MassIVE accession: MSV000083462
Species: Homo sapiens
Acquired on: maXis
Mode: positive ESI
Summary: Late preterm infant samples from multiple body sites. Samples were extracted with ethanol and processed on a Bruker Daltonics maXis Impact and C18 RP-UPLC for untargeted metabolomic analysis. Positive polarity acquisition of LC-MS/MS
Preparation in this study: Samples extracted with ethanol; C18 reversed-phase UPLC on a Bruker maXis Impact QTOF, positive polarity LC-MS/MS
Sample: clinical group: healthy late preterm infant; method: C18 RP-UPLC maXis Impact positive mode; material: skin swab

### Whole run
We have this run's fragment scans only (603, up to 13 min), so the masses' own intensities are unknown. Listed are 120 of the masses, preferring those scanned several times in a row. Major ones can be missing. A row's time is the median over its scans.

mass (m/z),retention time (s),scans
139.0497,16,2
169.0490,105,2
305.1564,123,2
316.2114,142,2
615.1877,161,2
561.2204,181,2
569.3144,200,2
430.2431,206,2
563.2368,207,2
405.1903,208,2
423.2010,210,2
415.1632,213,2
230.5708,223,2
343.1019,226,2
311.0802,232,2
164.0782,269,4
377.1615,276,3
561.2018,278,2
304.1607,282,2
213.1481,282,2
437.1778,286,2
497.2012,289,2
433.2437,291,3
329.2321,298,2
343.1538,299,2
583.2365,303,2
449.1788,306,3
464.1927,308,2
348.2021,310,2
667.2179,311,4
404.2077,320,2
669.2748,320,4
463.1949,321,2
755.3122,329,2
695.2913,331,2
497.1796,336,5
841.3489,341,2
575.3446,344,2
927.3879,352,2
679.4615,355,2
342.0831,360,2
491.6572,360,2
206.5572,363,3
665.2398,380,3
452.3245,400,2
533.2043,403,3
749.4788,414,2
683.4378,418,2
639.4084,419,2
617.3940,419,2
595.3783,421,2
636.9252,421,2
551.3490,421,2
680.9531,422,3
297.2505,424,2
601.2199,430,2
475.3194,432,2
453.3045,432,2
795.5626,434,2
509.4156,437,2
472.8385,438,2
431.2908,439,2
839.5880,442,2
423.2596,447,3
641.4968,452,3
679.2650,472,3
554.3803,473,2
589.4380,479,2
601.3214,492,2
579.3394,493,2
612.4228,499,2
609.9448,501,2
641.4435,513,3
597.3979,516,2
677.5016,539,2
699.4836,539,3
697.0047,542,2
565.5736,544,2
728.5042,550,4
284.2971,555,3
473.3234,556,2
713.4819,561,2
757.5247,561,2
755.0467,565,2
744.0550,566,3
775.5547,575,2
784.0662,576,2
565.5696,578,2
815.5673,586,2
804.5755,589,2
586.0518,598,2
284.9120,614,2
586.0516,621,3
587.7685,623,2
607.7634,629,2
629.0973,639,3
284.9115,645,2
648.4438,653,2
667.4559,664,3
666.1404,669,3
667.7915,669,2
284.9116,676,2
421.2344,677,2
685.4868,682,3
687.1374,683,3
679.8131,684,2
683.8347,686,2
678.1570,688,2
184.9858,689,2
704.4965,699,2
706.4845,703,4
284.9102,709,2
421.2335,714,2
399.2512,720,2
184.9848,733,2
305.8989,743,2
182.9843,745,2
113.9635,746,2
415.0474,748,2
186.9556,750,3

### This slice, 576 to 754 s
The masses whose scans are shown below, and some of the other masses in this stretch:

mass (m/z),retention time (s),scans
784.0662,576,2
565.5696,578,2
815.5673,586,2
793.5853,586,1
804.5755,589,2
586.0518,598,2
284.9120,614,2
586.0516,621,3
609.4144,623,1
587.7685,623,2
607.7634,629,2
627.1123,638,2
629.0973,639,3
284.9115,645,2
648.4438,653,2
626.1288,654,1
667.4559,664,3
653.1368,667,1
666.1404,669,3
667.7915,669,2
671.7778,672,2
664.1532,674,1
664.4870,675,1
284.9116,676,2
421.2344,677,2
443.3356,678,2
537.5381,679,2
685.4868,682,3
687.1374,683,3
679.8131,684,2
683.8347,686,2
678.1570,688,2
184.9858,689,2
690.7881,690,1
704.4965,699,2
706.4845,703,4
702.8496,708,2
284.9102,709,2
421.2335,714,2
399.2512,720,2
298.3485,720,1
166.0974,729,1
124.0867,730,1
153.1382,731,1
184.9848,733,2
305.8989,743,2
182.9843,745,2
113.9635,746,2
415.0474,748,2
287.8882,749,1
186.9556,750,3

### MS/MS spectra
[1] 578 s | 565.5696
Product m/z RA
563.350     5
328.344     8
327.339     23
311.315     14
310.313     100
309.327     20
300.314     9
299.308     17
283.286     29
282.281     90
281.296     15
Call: Tentatively N-[2-(hexadecanoylamino)ethyl]octadecanamide, CCCCCCCCCCCCCCCCCC(=O)NCCNC(=O)CCCCCCCCCCCCCCC or a related isomer (C36H72N2O2, [M+H]+). A better scan would help confirm this.
Peak formulas, by exact mass: 281.296 C18H37N2+; 282.281 C18H36NO+; 299.308 C18H39N2O+; 309.327 C20H41N2+; 310.313 C20H40NO+; 327.339 C20H43N2O+

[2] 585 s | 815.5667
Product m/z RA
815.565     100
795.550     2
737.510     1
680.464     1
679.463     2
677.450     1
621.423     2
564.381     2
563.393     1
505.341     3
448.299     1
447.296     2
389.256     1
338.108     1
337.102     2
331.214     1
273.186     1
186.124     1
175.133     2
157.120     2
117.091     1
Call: Ion formula probably C46H81NaO8P+. This ion alone may not settle the call.
Peak formulas, by exact mass: 117.091 C6H13O2+; 175.133 C9H19O3+; 273.186 C18H25O2+

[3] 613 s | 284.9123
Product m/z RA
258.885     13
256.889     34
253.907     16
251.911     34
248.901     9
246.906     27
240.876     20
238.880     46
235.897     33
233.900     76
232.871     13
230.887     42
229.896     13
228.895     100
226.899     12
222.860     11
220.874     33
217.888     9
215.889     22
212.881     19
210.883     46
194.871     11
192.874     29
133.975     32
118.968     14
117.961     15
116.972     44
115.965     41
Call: Likely inorganic or metal-containing ion.

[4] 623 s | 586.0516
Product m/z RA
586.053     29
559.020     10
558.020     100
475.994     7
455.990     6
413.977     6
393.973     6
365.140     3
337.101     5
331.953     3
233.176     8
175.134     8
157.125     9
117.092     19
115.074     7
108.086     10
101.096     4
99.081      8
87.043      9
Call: Precursor loses C2H4 to 558.020. Fragments with one fitting formula: 87.043 C4H7O2+. No confident formula. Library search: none.

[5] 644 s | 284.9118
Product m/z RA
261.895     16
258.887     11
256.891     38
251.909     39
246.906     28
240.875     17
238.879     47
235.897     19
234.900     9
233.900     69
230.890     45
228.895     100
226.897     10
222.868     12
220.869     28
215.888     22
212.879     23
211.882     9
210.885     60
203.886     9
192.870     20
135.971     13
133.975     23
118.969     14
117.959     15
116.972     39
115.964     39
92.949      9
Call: Likely inorganic or metal-containing ion.

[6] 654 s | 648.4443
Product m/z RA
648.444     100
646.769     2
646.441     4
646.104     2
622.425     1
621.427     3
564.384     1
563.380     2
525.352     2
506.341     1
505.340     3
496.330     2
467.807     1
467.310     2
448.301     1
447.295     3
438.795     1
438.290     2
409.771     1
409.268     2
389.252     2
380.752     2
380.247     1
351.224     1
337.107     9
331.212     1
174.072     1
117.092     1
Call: Precursor loses HCN to 621.427. Fragments with one fitting formula: 117.092 C6H13O2+. No confident formula. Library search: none.

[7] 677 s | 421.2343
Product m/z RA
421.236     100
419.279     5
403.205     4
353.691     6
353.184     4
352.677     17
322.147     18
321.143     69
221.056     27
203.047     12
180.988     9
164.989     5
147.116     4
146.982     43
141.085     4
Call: Likely formula C18H39O7P ([M+Na]+, ion C18H39NaO7P+). Likely class: Organic phosphoric acids and derivatives.
Peak formulas, by exact mass: 146.982 C2H5NaO4P+; 147.116 C11H15+; 321.143 C12H27NaO6P+; 421.236 C18H39NaO7P+ (precursor)

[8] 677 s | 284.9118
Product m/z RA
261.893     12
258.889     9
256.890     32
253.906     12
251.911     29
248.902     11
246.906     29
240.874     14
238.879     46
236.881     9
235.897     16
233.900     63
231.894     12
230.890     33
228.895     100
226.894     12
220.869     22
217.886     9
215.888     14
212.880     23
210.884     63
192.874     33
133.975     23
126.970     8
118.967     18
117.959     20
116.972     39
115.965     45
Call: Likely inorganic or metal-containing ion.

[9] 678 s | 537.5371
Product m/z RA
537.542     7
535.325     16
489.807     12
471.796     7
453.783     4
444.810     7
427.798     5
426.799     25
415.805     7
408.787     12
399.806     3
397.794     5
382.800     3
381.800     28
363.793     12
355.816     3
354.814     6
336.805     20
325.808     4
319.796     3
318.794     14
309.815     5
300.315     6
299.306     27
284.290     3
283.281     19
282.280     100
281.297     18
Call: Tentatively N-[2-(hexadecanoylamino)ethyl]hexadecanamide, CCCCCCCCCCCCCCCC(=O)NCCNC(=O)CCCCCCCCCCCCCCC or a related isomer (C34H68N2O2, [M+H]+). Much of the strong signal is not assigned to this ion.

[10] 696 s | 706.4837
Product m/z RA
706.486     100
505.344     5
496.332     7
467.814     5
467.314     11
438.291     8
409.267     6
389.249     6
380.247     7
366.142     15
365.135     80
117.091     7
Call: Formula candidates: C40H69NO7P+ 0.16. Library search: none.

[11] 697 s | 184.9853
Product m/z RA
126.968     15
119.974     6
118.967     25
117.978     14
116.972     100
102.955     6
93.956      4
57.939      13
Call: Likely inorganic or metal-containing ion.

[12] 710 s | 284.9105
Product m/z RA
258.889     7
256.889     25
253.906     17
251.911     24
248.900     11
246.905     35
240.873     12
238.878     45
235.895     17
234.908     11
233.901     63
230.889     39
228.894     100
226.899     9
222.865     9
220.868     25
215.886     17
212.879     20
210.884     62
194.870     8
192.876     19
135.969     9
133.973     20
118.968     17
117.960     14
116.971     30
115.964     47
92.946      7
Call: Likely inorganic or metal-containing ion.

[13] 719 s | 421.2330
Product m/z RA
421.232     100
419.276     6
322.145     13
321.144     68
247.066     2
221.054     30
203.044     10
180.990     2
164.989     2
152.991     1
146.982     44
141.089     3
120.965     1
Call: Likely formula C18H39O7P ([M+Na]+, ion C18H39NaO7P+). Likely class: Organic phosphoric acids and derivatives.
Peak formulas, by exact mass: 141.089 C6H14NaO2+; 146.982 C2H5NaO4P+; 203.044 C6H13NaO4P+; 221.054 C6H15NaO5P+; 321.144 C12H27NaO6P+; 421.232 C18H39NaO7P+ (precursor)

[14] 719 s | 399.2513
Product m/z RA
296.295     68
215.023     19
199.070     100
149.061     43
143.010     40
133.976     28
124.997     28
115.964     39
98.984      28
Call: Composition C18H40O7P+; not identified further.

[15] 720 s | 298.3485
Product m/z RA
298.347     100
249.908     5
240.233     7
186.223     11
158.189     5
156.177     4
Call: Composition C20H44N+; not identified further. Likely class: Organonitrogen compounds.
Peak formulas, by exact mass: 158.189 C10H24N+; 186.223 C12H28N+; 298.347 C20H44N+ (precursor)

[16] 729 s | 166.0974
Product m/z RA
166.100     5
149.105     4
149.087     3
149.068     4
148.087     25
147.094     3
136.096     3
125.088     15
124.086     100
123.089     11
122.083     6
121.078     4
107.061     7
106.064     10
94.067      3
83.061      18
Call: Likely formula C8H11N3O ([M+H]+, ion C8H12N3O+). Likely class: Organonitrogen compounds.
Peak formulas, by exact mass: 83.061 C4H7N2+; 106.064 C7H8N+; 107.061 C6H7N2+; 121.078 C7H9N2+; 124.086 C6H10N3+; 148.087 C8H10N3+
Possible structures for C8H11N3O [M+H]+ (probability): N-(4,6-dimethylpyrimidin-2-yl)acetamide, CC(=O)Nc1nc(C)cc(C)n1 5%; N-(2,5-dimethylpyrimidin-4-yl)acetamide, CC(=O)Nc1nc(C)ncc1C (in silico) 5%; something else 90%

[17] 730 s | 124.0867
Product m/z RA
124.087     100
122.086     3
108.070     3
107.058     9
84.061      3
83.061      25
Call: Composition C6H10N3+; not identified further.
Peak formulas, by exact mass: 83.061 C4H7N2+; 107.058 C6H7N2+

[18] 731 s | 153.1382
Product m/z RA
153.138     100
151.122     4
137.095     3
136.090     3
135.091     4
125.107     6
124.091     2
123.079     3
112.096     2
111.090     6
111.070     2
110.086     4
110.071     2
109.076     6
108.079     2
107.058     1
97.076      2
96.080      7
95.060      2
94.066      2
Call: Composition C9H17N2+; not identified further. Likely class: Azepanes.
Peak formulas, by exact mass: 94.066 C6H8N+; 95.060 C5H7N2+; 96.080 C6H10N+; 97.076 C5H9N2+; 109.076 C6H9N2+; 111.090 C6H11N2+; 125.107 C7H13N2+; 153.138 C9H17N2+ (precursor)

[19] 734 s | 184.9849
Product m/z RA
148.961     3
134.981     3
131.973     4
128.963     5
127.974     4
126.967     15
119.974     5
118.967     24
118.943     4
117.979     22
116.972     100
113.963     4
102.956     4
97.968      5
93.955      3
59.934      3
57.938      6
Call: Likely inorganic or metal-containing ion.

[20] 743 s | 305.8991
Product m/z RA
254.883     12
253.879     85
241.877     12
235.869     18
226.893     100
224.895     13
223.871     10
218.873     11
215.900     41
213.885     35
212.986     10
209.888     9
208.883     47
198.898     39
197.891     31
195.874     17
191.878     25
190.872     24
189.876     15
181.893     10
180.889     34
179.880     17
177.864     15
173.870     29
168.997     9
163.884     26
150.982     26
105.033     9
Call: Likely inorganic or metal-containing ion.

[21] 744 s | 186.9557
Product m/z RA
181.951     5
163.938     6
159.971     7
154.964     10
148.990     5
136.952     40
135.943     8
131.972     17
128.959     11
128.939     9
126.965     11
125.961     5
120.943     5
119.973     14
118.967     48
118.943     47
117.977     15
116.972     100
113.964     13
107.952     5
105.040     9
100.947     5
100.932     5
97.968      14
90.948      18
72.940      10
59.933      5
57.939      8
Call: Likely inorganic or metal-containing ion.

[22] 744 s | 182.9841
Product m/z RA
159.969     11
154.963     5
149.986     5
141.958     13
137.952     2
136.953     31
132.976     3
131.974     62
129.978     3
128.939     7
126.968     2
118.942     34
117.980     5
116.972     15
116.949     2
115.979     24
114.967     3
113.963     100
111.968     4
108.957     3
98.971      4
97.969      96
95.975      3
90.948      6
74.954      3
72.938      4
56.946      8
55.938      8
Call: Likely inorganic or metal-containing ion.

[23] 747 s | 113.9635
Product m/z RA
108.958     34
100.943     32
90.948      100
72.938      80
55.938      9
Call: Likely inorganic or metal-containing ion.

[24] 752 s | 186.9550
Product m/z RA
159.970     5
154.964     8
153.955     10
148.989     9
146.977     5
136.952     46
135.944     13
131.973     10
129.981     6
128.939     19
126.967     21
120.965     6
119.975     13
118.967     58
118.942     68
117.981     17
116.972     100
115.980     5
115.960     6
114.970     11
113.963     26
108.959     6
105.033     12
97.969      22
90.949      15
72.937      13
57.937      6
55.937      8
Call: Likely inorganic or metal-containing ion.

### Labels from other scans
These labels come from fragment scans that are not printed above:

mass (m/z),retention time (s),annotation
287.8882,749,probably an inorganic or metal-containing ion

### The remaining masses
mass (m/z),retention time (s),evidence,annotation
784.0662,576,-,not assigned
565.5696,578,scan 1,"tentatively N-[2-(hexadecanoylamino)ethyl]octadecanamide or an isomer, C36H72N2O2 [M+H]+, usually a lab contaminant"
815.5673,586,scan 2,tentatively C46H81NaO8P+
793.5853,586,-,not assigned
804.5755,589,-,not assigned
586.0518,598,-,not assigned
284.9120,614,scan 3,probably an inorganic or metal-containing ion
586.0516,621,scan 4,not assigned
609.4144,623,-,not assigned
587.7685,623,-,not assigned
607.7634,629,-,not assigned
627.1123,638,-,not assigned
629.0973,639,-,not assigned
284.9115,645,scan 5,probably an inorganic or metal-containing ion
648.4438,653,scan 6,not assigned
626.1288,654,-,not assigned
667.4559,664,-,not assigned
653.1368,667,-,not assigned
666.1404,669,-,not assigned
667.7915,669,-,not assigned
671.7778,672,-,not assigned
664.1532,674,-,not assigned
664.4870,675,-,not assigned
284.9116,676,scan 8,probably an inorganic or metal-containing ion
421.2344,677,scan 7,probably C18H39O7P [M+Na]+
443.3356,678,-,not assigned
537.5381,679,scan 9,"tentatively N-[2-(hexadecanoylamino)ethyl]hexadecanamide or an isomer, C34H68N2O2 [M+H]+ (the spectrum may be mixed), usually a lab contaminant"
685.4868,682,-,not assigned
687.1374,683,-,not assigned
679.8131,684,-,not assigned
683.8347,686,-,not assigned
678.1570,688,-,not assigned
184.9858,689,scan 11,probably an inorganic or metal-containing ion
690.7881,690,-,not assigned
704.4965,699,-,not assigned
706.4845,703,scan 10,not assigned
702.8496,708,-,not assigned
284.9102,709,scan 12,probably an inorganic or metal-containing ion
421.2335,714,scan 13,probably C18H39O7P [M+Na]+
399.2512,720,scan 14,probably C18H40O7P+
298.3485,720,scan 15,C20H44N+
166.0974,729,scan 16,probably C8H11N3O [M+H]+
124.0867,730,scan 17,C6H10N3+
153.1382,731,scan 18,C9H17N2+
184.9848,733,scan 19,probably an inorganic or metal-containing ion
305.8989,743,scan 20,probably an inorganic or metal-containing ion
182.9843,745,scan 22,probably an inorganic or metal-containing ion
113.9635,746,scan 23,probably an inorganic or metal-containing ion
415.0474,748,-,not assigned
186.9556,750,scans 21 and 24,probably an inorganic or metal-containing ion